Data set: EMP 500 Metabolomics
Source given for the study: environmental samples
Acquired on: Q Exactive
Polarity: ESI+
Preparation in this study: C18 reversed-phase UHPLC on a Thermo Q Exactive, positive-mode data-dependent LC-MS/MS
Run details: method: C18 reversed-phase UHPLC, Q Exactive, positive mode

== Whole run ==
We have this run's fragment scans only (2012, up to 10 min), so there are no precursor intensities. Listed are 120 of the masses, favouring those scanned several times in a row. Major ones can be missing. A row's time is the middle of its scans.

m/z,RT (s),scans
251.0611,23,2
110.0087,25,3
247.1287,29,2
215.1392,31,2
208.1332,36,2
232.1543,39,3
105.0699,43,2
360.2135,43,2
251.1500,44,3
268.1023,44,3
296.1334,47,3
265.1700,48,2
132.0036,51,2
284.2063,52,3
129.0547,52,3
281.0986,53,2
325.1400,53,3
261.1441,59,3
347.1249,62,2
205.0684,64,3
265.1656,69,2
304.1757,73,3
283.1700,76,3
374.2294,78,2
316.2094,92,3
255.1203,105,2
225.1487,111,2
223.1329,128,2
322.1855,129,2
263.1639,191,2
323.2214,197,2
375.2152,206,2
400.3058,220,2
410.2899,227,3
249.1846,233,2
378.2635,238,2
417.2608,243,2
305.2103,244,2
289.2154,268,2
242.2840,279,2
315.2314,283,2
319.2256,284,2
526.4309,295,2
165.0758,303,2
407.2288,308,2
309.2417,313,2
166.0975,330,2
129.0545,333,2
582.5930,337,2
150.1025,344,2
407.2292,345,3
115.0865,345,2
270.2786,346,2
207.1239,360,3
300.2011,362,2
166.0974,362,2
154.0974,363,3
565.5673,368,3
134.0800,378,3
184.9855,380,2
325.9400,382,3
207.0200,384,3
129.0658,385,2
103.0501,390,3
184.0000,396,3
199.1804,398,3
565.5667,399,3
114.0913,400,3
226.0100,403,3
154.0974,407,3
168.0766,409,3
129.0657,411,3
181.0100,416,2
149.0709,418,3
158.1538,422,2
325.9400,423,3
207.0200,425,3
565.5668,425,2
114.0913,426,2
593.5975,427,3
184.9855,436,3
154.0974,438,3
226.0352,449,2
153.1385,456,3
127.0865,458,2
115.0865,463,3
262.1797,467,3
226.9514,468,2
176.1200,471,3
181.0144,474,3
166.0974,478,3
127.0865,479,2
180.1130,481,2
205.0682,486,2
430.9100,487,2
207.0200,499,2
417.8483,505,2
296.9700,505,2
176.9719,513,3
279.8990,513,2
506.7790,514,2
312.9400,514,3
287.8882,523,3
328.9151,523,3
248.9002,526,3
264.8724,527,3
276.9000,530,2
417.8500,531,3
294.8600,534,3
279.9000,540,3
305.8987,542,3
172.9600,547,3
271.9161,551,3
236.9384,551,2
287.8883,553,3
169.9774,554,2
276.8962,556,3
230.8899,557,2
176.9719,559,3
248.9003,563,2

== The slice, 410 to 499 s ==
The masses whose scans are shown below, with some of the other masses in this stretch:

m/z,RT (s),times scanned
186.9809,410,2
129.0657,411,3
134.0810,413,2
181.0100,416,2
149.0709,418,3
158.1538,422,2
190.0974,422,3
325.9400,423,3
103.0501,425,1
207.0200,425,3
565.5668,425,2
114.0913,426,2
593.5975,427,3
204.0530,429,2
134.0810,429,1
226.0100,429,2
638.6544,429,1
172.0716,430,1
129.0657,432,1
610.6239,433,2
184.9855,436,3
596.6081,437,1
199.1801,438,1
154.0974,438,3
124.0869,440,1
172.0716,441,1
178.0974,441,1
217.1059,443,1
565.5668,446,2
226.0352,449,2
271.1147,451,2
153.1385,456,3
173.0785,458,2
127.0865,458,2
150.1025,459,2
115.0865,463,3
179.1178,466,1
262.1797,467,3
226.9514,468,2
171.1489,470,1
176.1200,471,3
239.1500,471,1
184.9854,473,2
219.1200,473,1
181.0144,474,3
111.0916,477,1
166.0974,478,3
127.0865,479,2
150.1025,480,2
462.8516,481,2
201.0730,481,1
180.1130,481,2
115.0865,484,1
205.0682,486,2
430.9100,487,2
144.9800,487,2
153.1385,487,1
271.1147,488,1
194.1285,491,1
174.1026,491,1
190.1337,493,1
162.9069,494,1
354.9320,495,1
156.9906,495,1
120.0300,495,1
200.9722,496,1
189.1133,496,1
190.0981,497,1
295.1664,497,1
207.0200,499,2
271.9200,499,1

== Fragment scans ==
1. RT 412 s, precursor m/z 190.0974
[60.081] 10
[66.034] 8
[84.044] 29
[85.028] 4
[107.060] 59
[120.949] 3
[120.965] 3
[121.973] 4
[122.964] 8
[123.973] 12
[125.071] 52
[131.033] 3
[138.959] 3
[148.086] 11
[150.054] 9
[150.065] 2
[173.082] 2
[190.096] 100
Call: C10H12N3O+; most likely C10H11N3O as [M+H]+. No structure assigned.
Assigned peaks: 66.034 C4H4N+; 84.044 C4H6NO+; 107.060 C6H7N2+ loss of C4H5NO; 125.071 C6H9N2O+ loss of C4H3N; 148.086 C8H10N3+ loss of C2H2O; 150.065 C7H8N3O+ loss of C3H4; 190.096 precursor
Chance of each structure for C10H11N3O [M+H]+: Cc1cc(C)n2c(=O)cc(C)nc2n1 (in silico) (20%); something else (80%)

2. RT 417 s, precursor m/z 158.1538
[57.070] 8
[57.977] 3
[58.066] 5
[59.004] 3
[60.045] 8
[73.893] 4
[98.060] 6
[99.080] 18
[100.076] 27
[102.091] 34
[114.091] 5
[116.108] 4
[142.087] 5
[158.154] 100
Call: C9H20NO+; most likely C9H19NO as [M+H]+. No structure assigned.
Assigned peaks: 57.070 C4H9+; 58.066 C3H8N+; 60.045 C2H6NO+ loss of C7H14; 99.080 C6H11O+ loss of C3H9N; 100.076 C5H10NO+ loss of C4H10; 102.091 C5H12NO+ loss of C4H8; 114.091 C6H12NO+ loss of C3H8; 116.108 C6H14NO+ loss of C3H6; 158.154 precursor
Chance of each structure for C9H19NO [M+H]+: N,N-dibutylformamide, CCCCN(C=O)CCCC (8%); N-heptylacetamide, CCCCCCCNC(C)=O (5%); 3-methyl-N-propylpentanamide, CCCNC(=O)CC(C)CC (5%); something else (82%)

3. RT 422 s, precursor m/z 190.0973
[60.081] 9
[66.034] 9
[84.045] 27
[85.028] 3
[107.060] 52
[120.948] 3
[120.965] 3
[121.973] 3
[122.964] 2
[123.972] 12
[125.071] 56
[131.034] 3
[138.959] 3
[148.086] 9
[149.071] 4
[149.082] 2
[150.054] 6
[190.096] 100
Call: C10H12N3O+; most likely C10H11N3O as [M+H]+. No structure assigned.
Assigned peaks: 66.034 C4H4N+; 84.045 C4H6NO+; 107.060 C6H7N2+ loss of C4H5NO; 125.071 C6H9N2O+ loss of C4H3N; 148.086 C8H10N3+ loss of C2H2O; 149.071 C8H9N2O+ loss of C2H3N; 190.096 precursor
Chance of each structure for C10H11N3O [M+H]+: Cc1cc(C)n2c(=O)cc(C)nc2n1 (in silico) (20%); something else (80%)

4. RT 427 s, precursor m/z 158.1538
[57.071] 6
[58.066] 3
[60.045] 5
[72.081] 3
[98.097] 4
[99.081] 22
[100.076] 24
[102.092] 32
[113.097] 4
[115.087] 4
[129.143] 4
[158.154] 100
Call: C9H20NO+; most likely C9H19NO as [M+H]+. No structure assigned.
Assigned peaks: 57.071 C4H9+; 58.066 C3H8N+; 60.045 C2H6NO+ loss of C7H14; 72.081 C4H10N+ loss of C5H10O; 98.097 C6H12N+ loss of C3H8O; 99.081 C6H11O+ loss of C3H9N; 100.076 C5H10NO+ loss of C4H10; 102.092 C5H12NO+ loss of C4H8; 113.097 C7H13O+ loss of C2H7N; 158.154 precursor
Chance of each structure for C9H19NO [M+H]+: N,N-dibutylformamide, CCCCN(C=O)CCCC (8%); N-heptylacetamide, CCCCCCCNC(C)=O (5%); 3-methyl-N-propylpentanamide, CCCNC(=O)CC(C)CC (5%); something else (82%)

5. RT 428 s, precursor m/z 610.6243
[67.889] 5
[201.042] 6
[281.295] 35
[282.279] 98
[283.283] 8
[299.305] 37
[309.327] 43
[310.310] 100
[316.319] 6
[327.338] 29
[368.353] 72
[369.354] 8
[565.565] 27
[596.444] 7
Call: The ion is C38H80N3O2+. Another ion of the same compound would help confirm this.
Assigned peaks: 281.295 C18H37N2+; 282.279 C18H36NO+; 299.305 C18H39N2O+; 309.327 C20H41N2+; 310.310 C20H40NO+; 327.338 C20H43N2O+; 368.353 C23H46NO2+; 565.565 C36H73N2O2+ loss of C2H7N

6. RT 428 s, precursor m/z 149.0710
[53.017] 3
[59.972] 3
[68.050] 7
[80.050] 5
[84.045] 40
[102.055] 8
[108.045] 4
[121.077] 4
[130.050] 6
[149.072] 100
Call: The ion is C8H9N2O+.
Assigned peaks: 68.050 C4H6N+ loss of C4H3NO; 80.050 C5H6N+ loss of C3H3NO; 84.045 C4H6NO+ loss of C4H3N; 108.045 C6H6NO+ loss of C2H3N; 121.077 C7H9N2+ loss of CO; 149.072 precursor

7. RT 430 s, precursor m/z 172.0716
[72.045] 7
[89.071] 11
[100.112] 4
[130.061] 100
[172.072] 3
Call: C6H10N3O3+; most likely C6H9N3O3 as [M+H]+. No structure assigned.
Assigned peaks: 72.045 C3H6NO+; 89.071 C3H9N2O+ loss of C3HNO2; 130.061 C4H8N3O2+ loss of C2H2O; 172.072 precursor
Chance of each structure for C6H9N3O3 [M+H]+: 1-[2-(nitromethylidene)imidazolidin-1-yl]ethanone, CC(=O)N1CCNC1=C[N+](=O)[O-] (11%); something else (89%)

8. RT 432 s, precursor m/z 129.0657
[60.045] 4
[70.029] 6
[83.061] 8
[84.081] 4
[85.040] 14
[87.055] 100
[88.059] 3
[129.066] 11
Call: The ion is C5H9N2O2+.
Assigned peaks: 60.045 C2H6NO+ loss of C3H3NO; 70.029 C3H4NO+ loss of C2H5NO; 83.061 C4H7N2+ loss of CH2O2; 85.040 C3H5N2O+ loss of C2H4O; 87.055 C3H7N2O+ loss of C2H2O; 129.066 precursor

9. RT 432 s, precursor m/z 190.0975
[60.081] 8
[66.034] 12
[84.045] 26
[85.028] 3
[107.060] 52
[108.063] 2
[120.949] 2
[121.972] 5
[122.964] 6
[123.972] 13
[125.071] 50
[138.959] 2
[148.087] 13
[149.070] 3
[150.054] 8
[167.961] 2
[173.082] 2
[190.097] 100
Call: C10H12N3O+; most likely C10H11N3O as [M+H]+. No structure assigned.
Assigned peaks: 66.034 C4H4N+; 84.045 C4H6NO+; 107.060 C6H7N2+ loss of C4H5NO; 125.071 C6H9N2O+ loss of C4H3N; 148.087 C8H10N3+ loss of C2H2O; 149.070 C8H9N2O+ loss of C2H3N; 190.097 precursor
Chance of each structure for C10H11N3O [M+H]+: Cc1cc(C)n2c(=O)cc(C)nc2n1 (in silico) (20%); something else (80%)

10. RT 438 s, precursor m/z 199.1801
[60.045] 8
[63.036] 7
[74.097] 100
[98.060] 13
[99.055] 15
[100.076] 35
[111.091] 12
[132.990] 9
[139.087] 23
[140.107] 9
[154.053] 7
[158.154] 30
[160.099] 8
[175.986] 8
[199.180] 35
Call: The ion is C11H23N2O+.
Assigned peaks: 60.045 C2H6NO+; 74.097 C4H12N+; 98.060 C5H8NO+; 99.055 C4H7N2O+; 100.076 C5H10NO+ loss of C6H13N; 111.091 C6H11N2+ loss of C5H12O; 140.107 C8H14NO+ loss of C3H9N; 158.154 C9H20NO+ loss of C2H3N; 199.180 precursor

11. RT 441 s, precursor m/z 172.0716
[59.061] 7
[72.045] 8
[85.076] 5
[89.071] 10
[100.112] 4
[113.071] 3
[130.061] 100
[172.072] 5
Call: C6H10N3O3+; most likely C6H9N3O3 as [M+H]+. No structure assigned.
Assigned peaks: 59.061 C2H7N2+; 72.045 C3H6NO+; 85.076 C4H9N2+ loss of C2HNO3; 89.071 C3H9N2O+ loss of C3HNO2; 130.061 C4H8N3O2+ loss of C2H2O; 172.072 precursor
Chance of each structure for C6H9N3O3 [M+H]+: CC(=O)NC1CNC(=O)NC1=O (in silico) (9%); N-(4-methyl-2,5-dioxoimidazolidin-4-yl)acetamide, CC(=O)NC1(C)NC(=O)NC1=O (8%); N-[(2,5-dioxoimidazolidin-4-yl)methyl]acetamide, CC(=O)NCC1NC(=O)NC1=O (7%); N-(3-methyl-2,5-dioxoimidazolidin-4-yl)acetamide, CC(=O)NC1C(=O)NC(=O)N1C (5%); something else (71%)

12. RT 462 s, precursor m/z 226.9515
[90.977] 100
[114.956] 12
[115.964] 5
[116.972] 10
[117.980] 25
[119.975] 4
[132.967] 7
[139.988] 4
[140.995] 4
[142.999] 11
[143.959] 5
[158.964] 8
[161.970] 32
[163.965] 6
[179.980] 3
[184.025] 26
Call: Reads as salt cluster ion.

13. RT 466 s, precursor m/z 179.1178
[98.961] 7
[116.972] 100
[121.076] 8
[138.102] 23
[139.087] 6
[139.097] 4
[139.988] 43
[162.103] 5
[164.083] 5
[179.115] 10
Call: Ion formula probably C10H15N2O+. This spectrum alone may not be enough to confirm it. Much of the strong signal is not assigned to this ion.

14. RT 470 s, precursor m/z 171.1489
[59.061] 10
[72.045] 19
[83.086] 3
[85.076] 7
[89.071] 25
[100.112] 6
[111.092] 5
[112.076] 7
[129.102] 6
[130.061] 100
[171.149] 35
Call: C9H19N2O+; most likely C9H18N2O as [M+H]+. No structure assigned. Much of the strong signal is not assigned to this ion.

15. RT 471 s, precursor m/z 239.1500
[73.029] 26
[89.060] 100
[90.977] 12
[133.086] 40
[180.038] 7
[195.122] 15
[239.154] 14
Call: [M+H]+ of C10H22O6, probably pentaethylene glycol, OCCOCCOCCOCCOCCO.
Assigned peaks: 73.029 C3H5O2+; 89.060 C4H9O2+ (*CCOCCO); 133.086 C6H13O3+ (*CCOCCOCCO); 195.122 C8H19O5+ loss of C2H4O
Chance of each structure for C10H22O6 [M+H]+: pentaethylene glycol, OCCOCCOCCOCCOCCO (86%); something else (14%)

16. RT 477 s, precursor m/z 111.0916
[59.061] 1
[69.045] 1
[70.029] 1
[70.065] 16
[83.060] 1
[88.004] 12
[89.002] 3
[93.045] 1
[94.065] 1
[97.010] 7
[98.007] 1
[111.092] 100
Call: The ion is C6H11N2+.

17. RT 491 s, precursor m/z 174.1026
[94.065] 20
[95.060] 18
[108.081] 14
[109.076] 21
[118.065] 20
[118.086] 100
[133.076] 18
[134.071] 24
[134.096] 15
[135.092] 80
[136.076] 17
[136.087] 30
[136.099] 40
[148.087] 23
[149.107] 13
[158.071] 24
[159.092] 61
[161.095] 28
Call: Ion formula probably C10H12N3+. This scan alone may not settle the call.
Assigned peaks: 94.065 C6H8N+ loss of C4H4N2; 95.060 C5H7N2+ loss of C5H5N; 108.081 C7H10N+ loss of C3H2N2; 109.076 C6H9N2+ loss of C4H3N; 118.065 C8H8N+ loss of C2H4N2; 133.076 C8H9N2+ loss of C2H3N; 134.071 C7H8N3+ loss of C3H4; 134.096 C9H12N+ loss of CN2; 135.092 C8H11N2+ loss of C2HN; 136.087 C7H10N3+ loss of C3H2; 148.087 C8H10N3+ loss of C2H2; 158.071 C9H8N3+ loss of CH4; 161.095 C9H11N3+•

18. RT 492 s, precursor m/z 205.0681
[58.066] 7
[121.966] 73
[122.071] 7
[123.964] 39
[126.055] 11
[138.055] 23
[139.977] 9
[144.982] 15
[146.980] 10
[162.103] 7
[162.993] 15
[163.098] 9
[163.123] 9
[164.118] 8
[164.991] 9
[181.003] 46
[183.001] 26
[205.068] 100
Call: Fragments with one fitting formula: 58.066 C3H8N+.

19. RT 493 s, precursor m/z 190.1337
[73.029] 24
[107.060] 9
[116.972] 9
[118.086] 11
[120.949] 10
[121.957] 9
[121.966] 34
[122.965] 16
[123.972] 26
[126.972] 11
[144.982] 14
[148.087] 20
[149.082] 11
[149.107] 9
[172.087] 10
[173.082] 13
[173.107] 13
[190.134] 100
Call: Ion formula probably C11H16N3+. This spectrum alone may not be enough to confirm it.

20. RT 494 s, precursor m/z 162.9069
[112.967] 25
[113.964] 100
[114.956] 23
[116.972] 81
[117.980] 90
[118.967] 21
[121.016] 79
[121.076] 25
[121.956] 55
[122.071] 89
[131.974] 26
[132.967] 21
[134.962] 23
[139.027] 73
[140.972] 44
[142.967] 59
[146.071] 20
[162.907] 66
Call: Reads as inorganic or metal-containing ion.

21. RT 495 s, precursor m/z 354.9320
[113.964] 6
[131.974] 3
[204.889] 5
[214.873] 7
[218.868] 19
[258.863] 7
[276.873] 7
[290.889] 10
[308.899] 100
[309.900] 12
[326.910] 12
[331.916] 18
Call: Reads as inorganic or metal-containing ion.

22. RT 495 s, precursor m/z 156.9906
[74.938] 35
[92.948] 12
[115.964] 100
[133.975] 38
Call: Reads as inorganic or metal-containing ion.

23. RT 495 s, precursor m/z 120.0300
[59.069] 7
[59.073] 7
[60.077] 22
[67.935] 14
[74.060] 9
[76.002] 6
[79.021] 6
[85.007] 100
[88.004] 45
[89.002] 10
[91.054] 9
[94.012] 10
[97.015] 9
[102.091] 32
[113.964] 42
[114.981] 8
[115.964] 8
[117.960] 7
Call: Precursor loses CH4O to 88.004.

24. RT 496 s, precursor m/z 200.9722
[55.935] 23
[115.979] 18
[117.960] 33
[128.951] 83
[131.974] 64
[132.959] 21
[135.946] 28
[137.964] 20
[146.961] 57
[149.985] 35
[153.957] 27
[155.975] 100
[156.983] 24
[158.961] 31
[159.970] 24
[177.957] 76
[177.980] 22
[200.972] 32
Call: Likely iron adduct ion: FeC5H7NO4+. This scan alone may not settle the call.

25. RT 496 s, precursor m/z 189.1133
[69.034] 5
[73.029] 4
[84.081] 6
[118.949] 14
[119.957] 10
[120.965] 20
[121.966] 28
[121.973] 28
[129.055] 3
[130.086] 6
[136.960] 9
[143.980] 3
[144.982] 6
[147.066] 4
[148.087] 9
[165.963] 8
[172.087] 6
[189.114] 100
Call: The ion is C10H13N4+. This scan alone may not settle the call. Much of the strong signal is not assigned to this ion.

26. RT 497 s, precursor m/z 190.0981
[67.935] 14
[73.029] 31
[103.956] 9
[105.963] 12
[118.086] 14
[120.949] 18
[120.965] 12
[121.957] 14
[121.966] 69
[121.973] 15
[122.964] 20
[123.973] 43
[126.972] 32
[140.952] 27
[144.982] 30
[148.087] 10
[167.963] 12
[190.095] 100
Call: Reads as inorganic or metal-containing ion.

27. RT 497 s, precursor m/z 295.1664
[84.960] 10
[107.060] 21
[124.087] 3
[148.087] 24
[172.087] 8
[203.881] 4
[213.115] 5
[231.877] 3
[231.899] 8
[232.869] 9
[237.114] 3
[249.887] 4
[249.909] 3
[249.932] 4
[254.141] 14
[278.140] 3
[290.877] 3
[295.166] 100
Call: Possibly a dimer of the ion at 148.087. Precursor loses NH3 to 278.140. Formula candidates: C16H19N6+ 0.63. If right, neutral C16H18N6, [M+H]+. Assuming C16H19N6+: fragment formulas: 278.140 C16H16N5+, 254.141 C14H16N5+, 237.114 C14H13N4+, 213.115 C12H13N4+, 172.087 C10H10N3+, 148.087 C8H10N3+, 124.087 C6H10N3+, 107.060 C6H7N2+.

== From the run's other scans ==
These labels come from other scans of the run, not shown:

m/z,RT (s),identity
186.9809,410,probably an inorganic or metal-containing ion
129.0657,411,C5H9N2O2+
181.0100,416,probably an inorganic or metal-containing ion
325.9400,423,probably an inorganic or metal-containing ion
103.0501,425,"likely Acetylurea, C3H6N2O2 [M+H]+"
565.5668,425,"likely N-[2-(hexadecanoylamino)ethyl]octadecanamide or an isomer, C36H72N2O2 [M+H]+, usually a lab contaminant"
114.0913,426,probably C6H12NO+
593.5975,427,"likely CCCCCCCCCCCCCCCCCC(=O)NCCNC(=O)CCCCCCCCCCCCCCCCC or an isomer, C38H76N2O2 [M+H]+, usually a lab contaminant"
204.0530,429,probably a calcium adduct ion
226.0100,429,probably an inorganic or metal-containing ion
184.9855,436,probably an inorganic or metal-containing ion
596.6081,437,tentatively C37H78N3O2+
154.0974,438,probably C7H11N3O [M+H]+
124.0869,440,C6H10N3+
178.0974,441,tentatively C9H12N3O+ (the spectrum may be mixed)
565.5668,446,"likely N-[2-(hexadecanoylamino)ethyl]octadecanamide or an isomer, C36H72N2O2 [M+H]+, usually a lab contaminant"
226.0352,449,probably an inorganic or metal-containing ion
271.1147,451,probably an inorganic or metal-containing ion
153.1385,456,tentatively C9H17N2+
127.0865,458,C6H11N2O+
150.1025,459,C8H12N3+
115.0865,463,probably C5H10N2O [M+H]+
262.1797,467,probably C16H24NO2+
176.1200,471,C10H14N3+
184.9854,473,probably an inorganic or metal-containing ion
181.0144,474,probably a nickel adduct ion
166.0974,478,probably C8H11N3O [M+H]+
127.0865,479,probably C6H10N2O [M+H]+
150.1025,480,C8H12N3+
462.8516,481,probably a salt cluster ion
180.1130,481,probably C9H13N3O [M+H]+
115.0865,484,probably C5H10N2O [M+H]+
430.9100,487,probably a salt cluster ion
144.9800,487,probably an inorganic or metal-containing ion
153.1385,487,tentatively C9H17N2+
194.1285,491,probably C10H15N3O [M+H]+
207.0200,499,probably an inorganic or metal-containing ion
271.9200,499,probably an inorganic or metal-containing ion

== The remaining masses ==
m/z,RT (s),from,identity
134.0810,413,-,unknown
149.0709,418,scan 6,C8H9N2O+
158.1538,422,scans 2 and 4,probably C9H19NO [M+H]+
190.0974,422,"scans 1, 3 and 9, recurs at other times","probably C10H11N3O [M+H]+ (perhaps background, or a peak's tail)"
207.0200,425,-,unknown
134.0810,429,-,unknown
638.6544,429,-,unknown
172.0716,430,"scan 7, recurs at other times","probably C6H9N3O3 [M+H]+ (perhaps background, or a peak's tail)"
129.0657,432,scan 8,C5H9N2O2+
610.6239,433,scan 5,probably C38H80N3O2+
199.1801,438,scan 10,C11H23N2O+
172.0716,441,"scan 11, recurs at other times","probably C6H9N3O3 [M+H]+ (perhaps background, or a peak's tail)"
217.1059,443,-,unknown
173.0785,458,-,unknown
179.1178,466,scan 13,tentatively C10H15N2O+ (the spectrum may be mixed)
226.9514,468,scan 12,probably a salt cluster ion
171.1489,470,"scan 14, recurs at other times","probably C9H18N2O [M+H]+ (the spectrum may be mixed) (perhaps background, or a peak's tail)"
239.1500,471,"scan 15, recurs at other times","likely pentaethylene glycol, C10H22O6 [M+H]+, usually a lab contaminant (perhaps background, or a peak's tail)"
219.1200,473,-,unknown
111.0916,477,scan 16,probably C6H11N2+
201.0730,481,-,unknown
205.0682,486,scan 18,unknown
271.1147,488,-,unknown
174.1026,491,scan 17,tentatively C10H12N3+
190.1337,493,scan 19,tentatively C11H16N3+
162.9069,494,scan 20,probably an inorganic or metal-containing ion
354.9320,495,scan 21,probably an inorganic or metal-containing ion
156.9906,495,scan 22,probably an inorganic or metal-containing ion
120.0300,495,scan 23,unknown
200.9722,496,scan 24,probably an iron adduct ion
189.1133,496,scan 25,probably C10H13N4+ (the spectrum may be mixed)
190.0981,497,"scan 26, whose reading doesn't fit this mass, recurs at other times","unknown (perhaps background, or a peak's tail)"
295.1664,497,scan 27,unknown